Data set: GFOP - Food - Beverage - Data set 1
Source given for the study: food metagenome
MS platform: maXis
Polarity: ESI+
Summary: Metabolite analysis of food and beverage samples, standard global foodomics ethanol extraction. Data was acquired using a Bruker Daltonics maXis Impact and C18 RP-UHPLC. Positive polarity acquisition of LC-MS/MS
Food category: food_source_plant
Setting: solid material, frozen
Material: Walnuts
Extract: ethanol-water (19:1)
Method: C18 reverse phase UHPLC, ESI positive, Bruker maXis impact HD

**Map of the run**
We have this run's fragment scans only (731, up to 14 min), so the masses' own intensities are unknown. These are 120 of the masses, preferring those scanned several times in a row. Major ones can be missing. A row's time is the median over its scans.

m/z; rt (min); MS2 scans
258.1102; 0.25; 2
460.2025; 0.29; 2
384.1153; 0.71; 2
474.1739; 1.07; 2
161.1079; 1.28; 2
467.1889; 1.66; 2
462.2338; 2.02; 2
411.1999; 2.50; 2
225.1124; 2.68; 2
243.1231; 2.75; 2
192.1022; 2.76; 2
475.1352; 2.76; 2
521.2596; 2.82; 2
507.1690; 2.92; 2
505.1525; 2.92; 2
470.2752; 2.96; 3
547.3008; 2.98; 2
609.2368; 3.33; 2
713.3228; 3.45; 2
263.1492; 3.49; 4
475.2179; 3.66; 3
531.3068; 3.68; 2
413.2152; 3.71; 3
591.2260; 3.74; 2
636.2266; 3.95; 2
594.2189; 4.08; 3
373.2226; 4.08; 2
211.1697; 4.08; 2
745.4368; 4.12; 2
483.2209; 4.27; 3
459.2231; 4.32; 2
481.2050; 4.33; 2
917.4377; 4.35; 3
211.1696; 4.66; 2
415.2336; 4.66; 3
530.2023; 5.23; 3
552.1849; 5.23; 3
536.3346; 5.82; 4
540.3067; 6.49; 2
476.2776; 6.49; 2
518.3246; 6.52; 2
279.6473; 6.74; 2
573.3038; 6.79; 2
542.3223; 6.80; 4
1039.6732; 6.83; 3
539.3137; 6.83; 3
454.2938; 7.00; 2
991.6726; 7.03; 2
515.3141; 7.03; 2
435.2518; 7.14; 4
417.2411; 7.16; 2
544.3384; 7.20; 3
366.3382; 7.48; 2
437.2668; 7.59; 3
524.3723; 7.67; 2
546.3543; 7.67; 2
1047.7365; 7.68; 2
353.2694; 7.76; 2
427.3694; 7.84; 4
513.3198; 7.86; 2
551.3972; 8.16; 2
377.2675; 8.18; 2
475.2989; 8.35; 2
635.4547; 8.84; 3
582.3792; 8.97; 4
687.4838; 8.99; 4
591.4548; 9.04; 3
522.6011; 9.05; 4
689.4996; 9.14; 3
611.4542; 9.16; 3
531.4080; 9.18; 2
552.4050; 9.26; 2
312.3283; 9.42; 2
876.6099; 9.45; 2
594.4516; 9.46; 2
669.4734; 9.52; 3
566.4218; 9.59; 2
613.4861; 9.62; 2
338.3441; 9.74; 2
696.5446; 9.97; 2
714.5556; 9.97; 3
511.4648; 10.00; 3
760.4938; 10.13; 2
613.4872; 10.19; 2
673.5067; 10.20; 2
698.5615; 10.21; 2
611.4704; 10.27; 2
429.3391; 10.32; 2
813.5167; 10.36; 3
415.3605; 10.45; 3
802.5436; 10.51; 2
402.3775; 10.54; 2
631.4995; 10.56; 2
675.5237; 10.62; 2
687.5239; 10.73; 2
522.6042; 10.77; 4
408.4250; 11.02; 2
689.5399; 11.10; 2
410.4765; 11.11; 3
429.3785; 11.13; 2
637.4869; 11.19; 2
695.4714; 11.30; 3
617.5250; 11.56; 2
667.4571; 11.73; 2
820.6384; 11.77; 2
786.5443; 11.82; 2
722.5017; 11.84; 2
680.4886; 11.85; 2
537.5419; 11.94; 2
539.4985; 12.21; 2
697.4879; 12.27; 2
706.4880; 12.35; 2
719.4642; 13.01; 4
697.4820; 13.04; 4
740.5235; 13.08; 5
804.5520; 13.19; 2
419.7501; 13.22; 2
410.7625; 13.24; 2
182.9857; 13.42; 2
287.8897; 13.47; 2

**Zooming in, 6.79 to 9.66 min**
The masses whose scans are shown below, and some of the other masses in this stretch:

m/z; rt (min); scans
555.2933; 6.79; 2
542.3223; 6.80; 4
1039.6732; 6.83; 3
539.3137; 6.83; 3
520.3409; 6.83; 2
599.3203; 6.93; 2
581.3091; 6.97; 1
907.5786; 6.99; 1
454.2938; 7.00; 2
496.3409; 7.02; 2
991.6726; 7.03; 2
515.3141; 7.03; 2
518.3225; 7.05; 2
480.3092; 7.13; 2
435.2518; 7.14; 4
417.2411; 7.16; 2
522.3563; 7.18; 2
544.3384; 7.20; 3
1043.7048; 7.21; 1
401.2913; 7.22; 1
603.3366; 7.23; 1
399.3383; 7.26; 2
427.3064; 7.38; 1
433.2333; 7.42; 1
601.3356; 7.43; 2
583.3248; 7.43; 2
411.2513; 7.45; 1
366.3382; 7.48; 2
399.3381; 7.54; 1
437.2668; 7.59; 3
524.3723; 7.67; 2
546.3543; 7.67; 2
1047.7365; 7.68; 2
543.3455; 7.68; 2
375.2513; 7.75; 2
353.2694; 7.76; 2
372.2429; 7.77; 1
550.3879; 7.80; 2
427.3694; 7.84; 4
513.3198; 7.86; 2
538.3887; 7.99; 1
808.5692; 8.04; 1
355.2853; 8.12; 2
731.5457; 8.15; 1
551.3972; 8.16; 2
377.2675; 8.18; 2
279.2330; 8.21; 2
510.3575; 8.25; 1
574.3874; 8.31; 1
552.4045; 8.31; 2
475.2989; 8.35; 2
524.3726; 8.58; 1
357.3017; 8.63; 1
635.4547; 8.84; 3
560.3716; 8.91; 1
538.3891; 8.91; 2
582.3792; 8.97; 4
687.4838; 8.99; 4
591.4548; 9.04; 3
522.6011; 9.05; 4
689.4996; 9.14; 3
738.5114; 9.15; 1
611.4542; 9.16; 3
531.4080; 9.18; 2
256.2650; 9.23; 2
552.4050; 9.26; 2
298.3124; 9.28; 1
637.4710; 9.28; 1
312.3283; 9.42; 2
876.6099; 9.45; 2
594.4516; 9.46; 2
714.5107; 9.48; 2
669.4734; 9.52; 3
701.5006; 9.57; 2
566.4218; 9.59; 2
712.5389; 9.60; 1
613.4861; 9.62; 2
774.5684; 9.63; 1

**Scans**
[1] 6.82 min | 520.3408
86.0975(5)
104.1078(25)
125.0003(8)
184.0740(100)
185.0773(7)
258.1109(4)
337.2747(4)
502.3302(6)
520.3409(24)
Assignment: Level 3: LPC 18:2 | C26H50NO7P | [M+H]+. Double-bond position and branching are not determined.
Peaks: 86.0975 C5H12N+; 104.1078 C5H14NO+; 125.0003 C2H6O4P+; 184.0740 C5H15NO4P+; 337.2747 C21H37O3+; 502.3302 C26H49NO6P+; 520.3409 C26H51NO7P+ (precursor)

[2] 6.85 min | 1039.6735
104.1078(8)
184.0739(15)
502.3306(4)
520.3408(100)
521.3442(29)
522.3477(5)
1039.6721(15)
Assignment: Elutes with scan 1, and the two masses fit one molecule, C26H50NO7P, as [M+H]+ there and [2M+H]+ here. The ion is then C52H101N2O14P2+.

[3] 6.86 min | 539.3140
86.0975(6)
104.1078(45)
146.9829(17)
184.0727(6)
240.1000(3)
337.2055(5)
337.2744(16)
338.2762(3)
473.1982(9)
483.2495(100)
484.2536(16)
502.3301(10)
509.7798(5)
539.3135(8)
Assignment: Small ions: 104.1078 C5H14NO+, 86.0975 C5H12N+. Formula: undetermined. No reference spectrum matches.

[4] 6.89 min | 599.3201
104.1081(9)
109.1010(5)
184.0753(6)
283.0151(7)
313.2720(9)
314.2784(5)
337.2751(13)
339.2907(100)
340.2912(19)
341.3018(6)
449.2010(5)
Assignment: Likely formula C27H51O12P ([M+H]+, ion C27H52O12P+). A better scan would help confirm this. (p = 0.92).
Peaks: 109.1010 C8H13+; 337.2751 C21H37O3+; 339.2907 C21H39O3+

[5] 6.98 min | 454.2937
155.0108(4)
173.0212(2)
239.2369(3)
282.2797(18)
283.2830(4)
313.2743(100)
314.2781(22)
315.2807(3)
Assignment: Level 3: LPE 16:0 | C21H44NO7P | [M+H]+.
Peaks: 282.2797 C18H36NO+; 313.2743 C19H37O3+

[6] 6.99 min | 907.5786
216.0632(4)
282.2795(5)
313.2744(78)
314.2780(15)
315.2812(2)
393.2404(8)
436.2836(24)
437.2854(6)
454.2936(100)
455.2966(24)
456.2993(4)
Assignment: Elutes with scan 5, and the two masses fit one molecule, C21H44NO7P, as [M+H]+ there and [2M+H]+ here. The ion is then C42H89N2O14P2+.
Peaks: 216.0632 C5H15NO6P+; 282.2795 C18H36NO+; 313.2744 C19H37O3+; 436.2836 C21H43NO6P+; 454.2936 C21H45NO7P+

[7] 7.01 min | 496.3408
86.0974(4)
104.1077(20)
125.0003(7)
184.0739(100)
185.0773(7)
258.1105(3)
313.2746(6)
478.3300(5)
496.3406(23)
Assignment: [M+H]+ of LPC 16:0, C24H50NO7P (rule-based lipid annotation). Branching and the place of the chain on the backbone are not determined.
Peaks: 104.1077 C5H14NO+; 125.0003 C2H6O4P+; 184.0739 C5H15NO4P+; 313.2746 C19H37O3+; 478.3300 C24H49NO6P+; 496.3406 C24H51NO7P+ (precursor)

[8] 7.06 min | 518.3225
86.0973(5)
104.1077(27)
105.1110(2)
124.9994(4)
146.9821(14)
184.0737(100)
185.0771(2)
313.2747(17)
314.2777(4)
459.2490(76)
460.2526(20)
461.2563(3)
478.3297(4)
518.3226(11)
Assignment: Elutes with scan 7, and the two masses fit one molecule, C24H50NO7P, as [M+H]+ there and [M+Na]+ here. That would make the ion C24H50NNaO7P+.
Peaks: 86.0973 C5H12N+; 104.1077 C5H14NO+; 146.9821 C2H5NaO4P+; 313.2747 C19H37O3+; 459.2490 C21H41NaO7P+; 518.3226 C24H50NNaO7P+ (precursor)

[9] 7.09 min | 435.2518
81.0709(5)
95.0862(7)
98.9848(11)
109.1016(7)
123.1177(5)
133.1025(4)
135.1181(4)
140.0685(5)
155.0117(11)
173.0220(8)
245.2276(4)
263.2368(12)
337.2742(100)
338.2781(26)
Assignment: A weak lead: LPA 18:2, C21H39O7P, [M+H]+. (p = 0.58).
Peaks: 81.0709 C6H9+; 95.0862 C7H11+; 98.9848 H4O4P+; 109.1016 C8H13+; 123.1177 C9H15+; 135.1181 C10H15+; 155.0117 C3H8O5P+; 173.0220 C3H10O6P+; 245.2276 C18H29+; 263.2368 C18H31O+; 337.2742 C21H37O3+

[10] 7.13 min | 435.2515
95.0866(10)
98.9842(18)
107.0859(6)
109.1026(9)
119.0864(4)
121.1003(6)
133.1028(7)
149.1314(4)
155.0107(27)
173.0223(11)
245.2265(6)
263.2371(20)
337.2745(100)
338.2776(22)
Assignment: A weak lead: LPA 18:2, C21H39O7P, [M+H]+. (p = 0.58).
Peaks: 95.0866 C7H11+; 98.9842 H4O4P+; 107.0859 C8H11+; 119.0864 C9H11+; 155.0107 C3H8O5P+; 173.0223 C3H10O6P+; 245.2265 C18H29+; 263.2371 C18H31O+; 337.2745 C21H37O3+

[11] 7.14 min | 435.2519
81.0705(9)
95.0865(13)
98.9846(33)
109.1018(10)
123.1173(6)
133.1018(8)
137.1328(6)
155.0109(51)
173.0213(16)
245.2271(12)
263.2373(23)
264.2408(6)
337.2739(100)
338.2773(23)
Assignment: A weak lead: LPA 18:2, C21H39O7P, [M+H]+. (p = 0.58).
Peaks: 81.0705 C6H9+; 95.0865 C7H11+; 98.9846 H4O4P+; 109.1018 C8H13+; 123.1173 C9H15+; 133.1018 C10H13+; 137.1328 C10H17+; 155.0109 C3H8O5P+; 173.0213 C3H10O6P+; 245.2271 C18H29+; 263.2373 C18H31O+; 337.2739 C21H37O3+

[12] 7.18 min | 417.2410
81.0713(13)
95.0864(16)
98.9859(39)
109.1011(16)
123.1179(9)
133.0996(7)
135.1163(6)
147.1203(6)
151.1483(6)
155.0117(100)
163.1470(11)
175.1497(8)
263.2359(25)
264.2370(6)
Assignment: Comes out with scan 9, and the two masses fit one molecule, C21H39O7P, as [M+H]+ there and [M+H-H2O]+ here. So this ion is probably C21H38O6P+.
Peaks: 95.0864 C7H11+; 109.1011 C8H13+; 123.1179 C9H15+; 151.1483 C11H19+; 155.0117 C3H8O5P+; 175.1497 C13H19+
Candidates for C21H37O6P [M+H]+, with the chance of each: CPA(18:2(9Z,12Z)/0:0), CCCCCC=CCC=CCCCCCCCC(=O)OCC1COP(=O)(O)O1, p=0.43; other, p=0.57

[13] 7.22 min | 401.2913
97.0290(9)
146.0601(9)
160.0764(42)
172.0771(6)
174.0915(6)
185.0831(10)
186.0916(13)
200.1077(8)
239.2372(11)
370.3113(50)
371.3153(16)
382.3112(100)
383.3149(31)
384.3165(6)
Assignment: Best ion formula, uncertain: C22H41O6+. A better scan would help confirm this. Much of the strong signal is not assigned to this ion.

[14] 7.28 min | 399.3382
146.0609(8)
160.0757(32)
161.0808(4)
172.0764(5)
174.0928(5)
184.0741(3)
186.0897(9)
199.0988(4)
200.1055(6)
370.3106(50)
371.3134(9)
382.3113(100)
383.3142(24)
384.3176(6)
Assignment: Likely formula C26H42N2O ([M+H]+, ion C26H43N2O+). (p = 0.81).
Peaks: 146.0609 C9H8NO+; 160.0757 C10H10NO+; 172.0764 C11H10NO+; 174.0928 C11H12NO+; 370.3106 C25H40NO+; 382.3113 C26H40NO+

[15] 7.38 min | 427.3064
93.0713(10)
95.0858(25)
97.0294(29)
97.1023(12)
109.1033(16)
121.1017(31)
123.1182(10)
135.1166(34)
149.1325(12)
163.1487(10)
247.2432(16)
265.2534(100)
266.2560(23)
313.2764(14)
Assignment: Best ion formula, uncertain: C24H43O6+. (p = 0.89).
Peaks: 95.0858 C7H11+; 97.0294 C5H5O2+; 97.1023 C7H13+; 121.1017 C9H13+; 123.1182 C9H15+; 135.1166 C10H15+; 149.1325 C11H17+; 163.1487 C12H19+; 247.2432 C18H31+; 265.2534 C18H33O+; 313.2764 C19H37O3+

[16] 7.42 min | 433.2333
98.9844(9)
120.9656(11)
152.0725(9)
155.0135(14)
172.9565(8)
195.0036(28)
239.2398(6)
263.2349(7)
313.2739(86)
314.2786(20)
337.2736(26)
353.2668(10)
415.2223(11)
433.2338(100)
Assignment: Ion formula C19H39NaO7P+; adduct and structure open.

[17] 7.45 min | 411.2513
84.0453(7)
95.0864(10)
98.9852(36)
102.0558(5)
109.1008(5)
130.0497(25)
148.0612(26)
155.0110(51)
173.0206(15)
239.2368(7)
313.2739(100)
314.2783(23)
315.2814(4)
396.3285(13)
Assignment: A weak lead: LPA 16:0, C19H39O7P, [M+H]+. This ion alone may not settle the call. (p = 0.64).
Peaks: 95.0864 C7H11+; 98.9852 H4O4P+; 109.1008 C8H13+; 155.0110 C3H8O5P+; 173.0206 C3H10O6P+; 239.2368 C16H31O+; 313.2739 C19H37O3+

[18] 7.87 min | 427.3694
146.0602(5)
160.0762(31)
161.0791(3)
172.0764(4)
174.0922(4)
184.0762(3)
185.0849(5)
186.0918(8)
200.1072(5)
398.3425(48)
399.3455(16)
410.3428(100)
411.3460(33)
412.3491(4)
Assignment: Likely formula C28H46N2O ([M+H]+, ion C28H47N2O+). (p = 0.89).
Peaks: 146.0602 C9H8NO+; 160.0762 C10H10NO+; 172.0764 C11H10NO+; 174.0922 C11H12NO+; 186.0918 C12H12NO+; 200.1072 C13H14NO+; 398.3425 C27H44NO+; 410.3428 C28H44NO+
Candidates for C28H46N2O [M+H]+, with the chance of each: CCCCCCCCCCCCCCCCCC1NCCc2c1[nH]c1ccc(O)cc21 (in silico), p=0.17; other, p=0.83

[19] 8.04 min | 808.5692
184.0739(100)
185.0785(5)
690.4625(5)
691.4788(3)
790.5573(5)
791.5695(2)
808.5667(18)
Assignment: Likely formula C42H82NO11P ([M+H]+, ion C42H83NO11P+). (p = 0.75).
Peaks: 184.0739 C5H15NO4P+; 808.5667 C42H83NO11P+ (precursor)
Candidates for C42H82NO11P [M+H]+, with the chance of each: CCCCCCCCCCCCCCCC(=O)OCC(COP(=O)([O-])OCC[N+](C)(C)C)OC(=O)CCCCCCCC1OOC(CCCCCCCC)O1, p=0.44; other, p=0.56

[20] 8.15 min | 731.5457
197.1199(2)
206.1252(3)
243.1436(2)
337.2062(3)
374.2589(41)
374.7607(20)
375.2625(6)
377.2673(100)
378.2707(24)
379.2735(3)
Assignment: Ion formula C42H76NaO8+; adduct and structure open. A better scan would help confirm this. (p = 0.92).
Peaks: 377.2673 C21H38NaO4+

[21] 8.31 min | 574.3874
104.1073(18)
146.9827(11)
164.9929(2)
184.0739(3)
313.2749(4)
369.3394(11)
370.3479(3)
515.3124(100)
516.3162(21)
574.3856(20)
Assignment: Likely formula C28H58NO7P ([M+Na]+, ion C28H58NNaO7P+). (p = 0.97).
Peaks: 104.1073 C5H14NO+; 146.9827 C2H5NaO4P+; 369.3394 C23H45O3+; 515.3124 C25H49NaO7P+; 574.3856 C28H58NNaO7P+ (precursor)

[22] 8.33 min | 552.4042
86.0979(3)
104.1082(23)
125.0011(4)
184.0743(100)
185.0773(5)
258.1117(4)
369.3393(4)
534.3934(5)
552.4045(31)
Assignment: Comes out with scan 21, and together they fit one molecule, C28H58NO7P, as [M+Na]+ there and [M+H]+ here. Level 3: LPC 20:0 | C28H58NO7P | [M+H]+. The spectrum gives chain length, not branching or attachment site.
Peaks: 104.1082 C5H14NO+; 125.0011 C2H6O4P+; 184.0743 C5H15NO4P+; 369.3393 C23H45O3+; 534.3934 C28H57NO6P+; 552.4045 C28H59NO7P+ (precursor)

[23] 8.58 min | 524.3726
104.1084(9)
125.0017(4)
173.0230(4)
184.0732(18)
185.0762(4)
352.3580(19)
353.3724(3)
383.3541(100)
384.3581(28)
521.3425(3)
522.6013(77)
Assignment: Best ion formula, uncertain: C26H55NO7P+. The call may need more than this one scan. (p = 0.59).
Peaks: 184.0732 C5H15NO4P+; 352.3580 C23H46NO+; 383.3541 C24H47O3+

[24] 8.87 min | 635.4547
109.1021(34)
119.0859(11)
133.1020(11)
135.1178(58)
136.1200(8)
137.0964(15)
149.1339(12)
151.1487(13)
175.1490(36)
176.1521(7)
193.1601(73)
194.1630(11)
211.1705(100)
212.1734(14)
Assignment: Small ions: 151.1487 C11H19+, 135.1178 C10H15+, 133.1020 C10H13+, 119.0859 C9H11+, 109.1021 C8H13+. Formula: undetermined. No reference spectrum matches.

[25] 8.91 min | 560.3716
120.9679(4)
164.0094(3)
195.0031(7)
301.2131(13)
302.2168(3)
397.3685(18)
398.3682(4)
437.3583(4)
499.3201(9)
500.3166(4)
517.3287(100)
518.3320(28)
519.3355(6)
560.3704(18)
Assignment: Probably LPE 22:0, C27H56NO7P, as [M+Na]+. (p = 0.87).
Peaks: 195.0031 C3H9NaO6P+; 397.3685 C25H49O3+; 499.3201 C25H49NaO6P+; 517.3287 C25H51NaO7P+; 560.3704 C27H56NNaO7P+ (precursor)

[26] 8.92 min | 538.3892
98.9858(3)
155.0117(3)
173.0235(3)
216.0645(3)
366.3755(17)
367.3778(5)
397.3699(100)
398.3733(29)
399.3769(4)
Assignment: Comes out with scan 25, and together they fit one molecule, C27H56NO7P, as [M+Na]+ there and [M+H]+ here. Level 3: LPE 22:0 | C27H56NO7P | [M+H]+.
Peaks: 366.3755 C24H48NO+; 397.3699 C25H49O3+

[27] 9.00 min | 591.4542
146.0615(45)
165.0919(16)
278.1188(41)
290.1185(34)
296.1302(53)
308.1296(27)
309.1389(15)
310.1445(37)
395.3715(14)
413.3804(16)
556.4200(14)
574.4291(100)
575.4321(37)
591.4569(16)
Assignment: Mass differences fit NH3 to 574.4291, H2O + NH3 to 556.4200. Formula: undetermined. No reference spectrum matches.

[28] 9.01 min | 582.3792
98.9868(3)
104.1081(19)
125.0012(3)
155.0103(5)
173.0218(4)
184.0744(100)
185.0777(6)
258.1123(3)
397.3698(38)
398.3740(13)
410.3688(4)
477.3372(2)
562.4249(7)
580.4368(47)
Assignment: A weak lead: LPS 22:0, C28H56NO9P, [M+H]+. (p = 0.69).
Peaks: 104.1081 C5H14NO+; 155.0103 C3H8O5P+; 184.0744 C5H15NO4P+; 397.3698 C25H49O3+

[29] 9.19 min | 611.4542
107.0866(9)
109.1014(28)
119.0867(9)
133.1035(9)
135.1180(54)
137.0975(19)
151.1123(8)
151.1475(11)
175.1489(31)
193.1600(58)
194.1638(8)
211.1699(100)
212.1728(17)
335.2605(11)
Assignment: Small ions: 151.1123 C10H15O+, 135.1180 C10H15+, 119.0867 C9H11+, 109.1014 C8H13+, 107.0866 C8H11+. Formula: undetermined. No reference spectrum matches.

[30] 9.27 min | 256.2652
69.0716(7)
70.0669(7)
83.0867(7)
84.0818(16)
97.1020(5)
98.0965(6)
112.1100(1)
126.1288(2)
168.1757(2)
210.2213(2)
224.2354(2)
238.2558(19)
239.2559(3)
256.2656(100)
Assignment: Likely formula C16H33NO ([M+H]+, ion C16H34NO+). A better scan would help confirm this. (p = 0.73).
Peaks: 83.0867 C6H11+; 84.0818 C5H10N+; 97.1020 C7H13+; 98.0965 C6H12N+; 126.1288 C8H16N+; 168.1757 C11H22N+; 256.2656 C16H34NO+ (precursor)

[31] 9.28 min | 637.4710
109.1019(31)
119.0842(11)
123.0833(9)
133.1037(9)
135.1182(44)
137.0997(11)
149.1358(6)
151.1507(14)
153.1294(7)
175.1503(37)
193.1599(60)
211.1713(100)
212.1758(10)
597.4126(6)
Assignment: Small ions: 109.1019 C8H13+. Formula: undetermined. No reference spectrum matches.

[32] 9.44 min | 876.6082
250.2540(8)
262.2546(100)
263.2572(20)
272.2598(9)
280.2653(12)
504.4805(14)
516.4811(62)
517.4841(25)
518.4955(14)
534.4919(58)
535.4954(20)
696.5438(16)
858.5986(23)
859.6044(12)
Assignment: A weak lead: Hex2Cer 34:2;O3, C46H85NO14, [M+H]+. (p = 0.68).
Peaks: 250.2540 C17H32N+; 262.2546 C18H32N+; 272.2598 C16H34NO2+; 280.2653 C18H34NO+; 504.4805 C33H62NO2+; 516.4811 C34H62NO2+; 518.4955 C34H64NO2+; 534.4919 C34H64NO3+; 696.5438 C40H74NO8+; 858.5986 C46H84NO13+; 859.6044 C46H85NO13+•

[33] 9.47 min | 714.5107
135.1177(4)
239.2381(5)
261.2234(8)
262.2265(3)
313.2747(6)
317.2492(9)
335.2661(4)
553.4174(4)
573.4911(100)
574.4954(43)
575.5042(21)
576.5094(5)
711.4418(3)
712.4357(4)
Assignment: PE 34:3, C39H72NO8P, [M+H]+; phosphatidylethanolamine by its class-specific fragments. Only the total of carbons and double bonds is known.
Peaks: 239.2381 C16H31O+; 261.2234 C18H29O+; 313.2747 C19H37O3+; 317.2492 C21H33O2+; 573.4911 C37H65O4+; 575.5042 C37H67O4+

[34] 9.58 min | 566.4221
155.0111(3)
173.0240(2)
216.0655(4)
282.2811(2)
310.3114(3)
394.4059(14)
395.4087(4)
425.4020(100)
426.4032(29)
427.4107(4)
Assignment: lysophosphatidylethanolamine; LPE 24:0; C29H60NO7P; [M+H]+. The spectrum gives chain length, not branching or attachment site.
Peaks: 394.4059 C26H52NO+; 425.4020 C27H53O3+

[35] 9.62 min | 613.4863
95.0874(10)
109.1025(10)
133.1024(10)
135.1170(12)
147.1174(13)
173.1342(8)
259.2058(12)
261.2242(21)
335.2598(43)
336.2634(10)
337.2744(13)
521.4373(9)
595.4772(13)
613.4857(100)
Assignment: Likely formula C39H64O5 ([M+H]+, ion C39H65O5+). (p = 0.95). Likely class: Glycerolipids.
Peaks: 109.1025 C8H13+; 133.1024 C10H13+; 135.1170 C10H15+; 147.1174 C11H15+; 259.2058 C18H27O+; 335.2598 C21H35O3+; 337.2744 C21H37O3+; 521.4373 C36H57O2+; 613.4857 C39H65O5+ (precursor)

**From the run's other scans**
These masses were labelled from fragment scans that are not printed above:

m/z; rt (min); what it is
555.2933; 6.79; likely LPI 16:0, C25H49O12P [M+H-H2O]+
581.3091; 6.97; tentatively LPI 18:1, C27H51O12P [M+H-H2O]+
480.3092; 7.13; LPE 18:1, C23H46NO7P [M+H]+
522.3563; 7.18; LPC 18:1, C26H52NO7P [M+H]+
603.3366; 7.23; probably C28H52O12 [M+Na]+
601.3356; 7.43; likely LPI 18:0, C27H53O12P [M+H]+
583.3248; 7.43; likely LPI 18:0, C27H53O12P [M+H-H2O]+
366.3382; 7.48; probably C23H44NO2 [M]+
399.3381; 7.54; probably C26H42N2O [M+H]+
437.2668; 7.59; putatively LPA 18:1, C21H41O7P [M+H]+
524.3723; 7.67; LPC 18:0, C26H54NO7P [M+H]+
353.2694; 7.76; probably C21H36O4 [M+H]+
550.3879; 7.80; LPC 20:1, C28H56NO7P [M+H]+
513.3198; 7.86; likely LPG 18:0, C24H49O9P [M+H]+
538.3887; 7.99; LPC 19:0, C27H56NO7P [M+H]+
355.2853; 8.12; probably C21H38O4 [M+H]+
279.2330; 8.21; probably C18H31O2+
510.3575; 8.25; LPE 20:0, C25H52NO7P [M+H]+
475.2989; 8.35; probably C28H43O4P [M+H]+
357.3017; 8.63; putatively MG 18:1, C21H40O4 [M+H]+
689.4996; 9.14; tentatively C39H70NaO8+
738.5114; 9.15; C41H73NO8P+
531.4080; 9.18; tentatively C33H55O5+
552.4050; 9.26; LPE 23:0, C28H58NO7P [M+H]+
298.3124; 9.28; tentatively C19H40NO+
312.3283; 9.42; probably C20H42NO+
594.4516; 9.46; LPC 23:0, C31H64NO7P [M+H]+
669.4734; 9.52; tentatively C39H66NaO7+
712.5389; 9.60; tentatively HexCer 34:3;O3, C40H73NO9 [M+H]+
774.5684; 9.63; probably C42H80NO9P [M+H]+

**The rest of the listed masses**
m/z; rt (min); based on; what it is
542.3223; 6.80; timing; probably [M+Na]+ of the molecule that gives 520.3409 (LPC 18:2)
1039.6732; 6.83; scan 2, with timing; probably [2M+H]+ of the molecule that gives 520.3409 (LPC 18:2)
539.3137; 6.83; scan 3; unlabelled
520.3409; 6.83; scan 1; LPC 18:2, C26H50NO7P [M+H]+
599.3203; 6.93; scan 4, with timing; probably [M+H]+ of the molecule that gives 581.3091 (tentatively LPI 18:1)
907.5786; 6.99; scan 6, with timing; probably [2M+H]+ of the molecule that gives 454.2938 (LPE 16:0)
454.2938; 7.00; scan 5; LPE 16:0, C21H44NO7P [M+H]+
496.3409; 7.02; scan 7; LPC 16:0, C24H50NO7P [M+H]+
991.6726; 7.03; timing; probably [2M+H]+ of the molecule that gives 496.3409 (LPC 16:0)
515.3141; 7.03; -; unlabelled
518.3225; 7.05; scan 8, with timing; probably [M+Na]+ of the molecule that gives 496.3409 (LPC 16:0)
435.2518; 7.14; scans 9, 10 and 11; tentatively LPA 18:2, C21H39O7P [M+H]+
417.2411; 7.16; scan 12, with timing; probably [M+H-H2O]+ of the molecule that gives 435.2518 (tentatively LPA 18:2)
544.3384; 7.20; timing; probably [M+Na]+ of the molecule that gives 522.3563 (LPC 18:1)
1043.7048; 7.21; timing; probably [2M+H]+ of the molecule that gives 522.3563 (LPC 18:1)
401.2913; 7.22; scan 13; tentatively C22H41O6+ (the spectrum may be mixed)
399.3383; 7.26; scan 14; probably C26H42N2O [M+H]+
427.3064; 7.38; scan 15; tentatively C24H43O6+
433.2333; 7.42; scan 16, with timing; probably [M+Na]+ of the molecule that gives 411.2513 (tentatively LPA 16:0)
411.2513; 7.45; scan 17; tentatively LPA 16:0, C19H39O7P [M+H]+
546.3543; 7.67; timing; probably [M+Na]+ of the molecule that gives 524.3723 (LPC 18:0)
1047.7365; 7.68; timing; probably [2M+H]+ of the molecule that gives 524.3723 (LPC 18:0)
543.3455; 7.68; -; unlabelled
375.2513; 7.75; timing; probably [M+Na]+ of the molecule that gives 353.2694 (C21H36O4)
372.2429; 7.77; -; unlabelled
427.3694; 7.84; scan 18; probably C28H46N2O [M+H]+
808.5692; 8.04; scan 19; probably C42H82NO11P [M+H]+
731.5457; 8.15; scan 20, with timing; probably [2M+Na]+ of the molecule that gives 355.2853 (C21H38O4)
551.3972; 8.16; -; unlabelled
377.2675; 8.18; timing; probably [M+Na]+ of the molecule that gives 355.2853 (C21H38O4)
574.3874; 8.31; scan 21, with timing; probably [M+Na]+ of the molecule that gives 552.4045 (LPC 20:0)
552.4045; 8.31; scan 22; LPC 20:0, C28H58NO7P [M+H]+
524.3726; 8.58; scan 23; tentatively C26H55NO7P+
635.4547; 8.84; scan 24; unlabelled
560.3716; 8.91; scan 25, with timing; probably [M+Na]+ of the molecule that gives 538.3891 (LPE 22:0)
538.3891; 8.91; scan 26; LPE 22:0, C27H56NO7P [M+H]+
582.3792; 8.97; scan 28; tentatively LPS 22:0, C28H56NO9P [M+H]+
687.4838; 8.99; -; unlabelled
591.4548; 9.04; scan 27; unlabelled
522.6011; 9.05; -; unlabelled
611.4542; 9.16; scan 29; unlabelled
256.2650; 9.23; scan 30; probably C16H33NO [M+H]+
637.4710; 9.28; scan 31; unlabelled
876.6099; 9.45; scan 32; tentatively Hex2Cer 34:2;O3, C46H85NO14 [M+H]+
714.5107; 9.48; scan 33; PE 34:3, C39H72NO8P [M+H]+
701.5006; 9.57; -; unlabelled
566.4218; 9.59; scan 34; LPE 24:0, C29H60NO7P [M+H]+
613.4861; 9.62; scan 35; probably C39H64O5 [M+H]+

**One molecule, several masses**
- At 6.83 min, 3 masses probably come from one molecule, LPC 18:2 (C26H50NO7P): 520.3409 [M+H]+, 542.3223 [M+Na]+ and 1039.6732 [2M+H]+.
- At 6.97 min, 2 masses probably come from one molecule, tentatively LPI 18:1 (C27H51O12P): 581.3091 [M+H-H2O]+ and 599.3203 [M+H]+.
- At 7.00 min, 2 masses probably come from one molecule, LPE 16:0 (C21H44NO7P): 454.2938 [M+H]+ and 907.5786 [2M+H]+.
- At 7.02 min, 3 masses probably come from one molecule, LPC 16:0 (C24H50NO7P): 496.3409 [M+H]+, 518.3225 [M+Na]+ and 991.6726 [2M+H]+.
- At 7.14 min, 2 masses probably come from one molecule, tentatively LPA 18:2 (C21H39O7P): 435.2518 [M+H]+ and 417.2411 [M+H-H2O]+.
- At 7.18 min, 3 masses probably come from one molecule, LPC 18:1 (C26H52NO7P): 522.3563 [M+H]+, 544.3384 [M+Na]+ and 1043.7048 [2M+H]+.
- At 7.45 min, 2 masses probably come from one molecule, tentatively LPA 16:0 (C19H39O7P): 411.2513 [M+H]+ and 433.2333 [M+Na]+.
- At 7.67 min, 3 masses probably come from one molecule, LPC 18:0 (C26H54NO7P): 524.3723 [M+H]+, 546.3543 [M+Na]+ and 1047.7365 [2M+H]+.
- At 7.76 min, 2 masses probably come from one molecule, C21H36O4: 353.2694 [M+H]+ and 375.2513 [M+Na]+.
- At 8.12 min, 3 masses probably come from one molecule, C21H38O4: 355.2853 [M+H]+, 377.2675 [M+Na]+ and 731.5457 [2M+Na]+.
- At 8.31 min, 2 masses probably come from one molecule, LPC 20:0 (C28H58NO7P): 552.4045 [M+H]+ and 574.3874 [M+Na]+.
- At 8.91 min, 2 masses probably come from one molecule, LPE 22:0 (C27H56NO7P): 538.3891 [M+H]+ and 560.3716 [M+Na]+.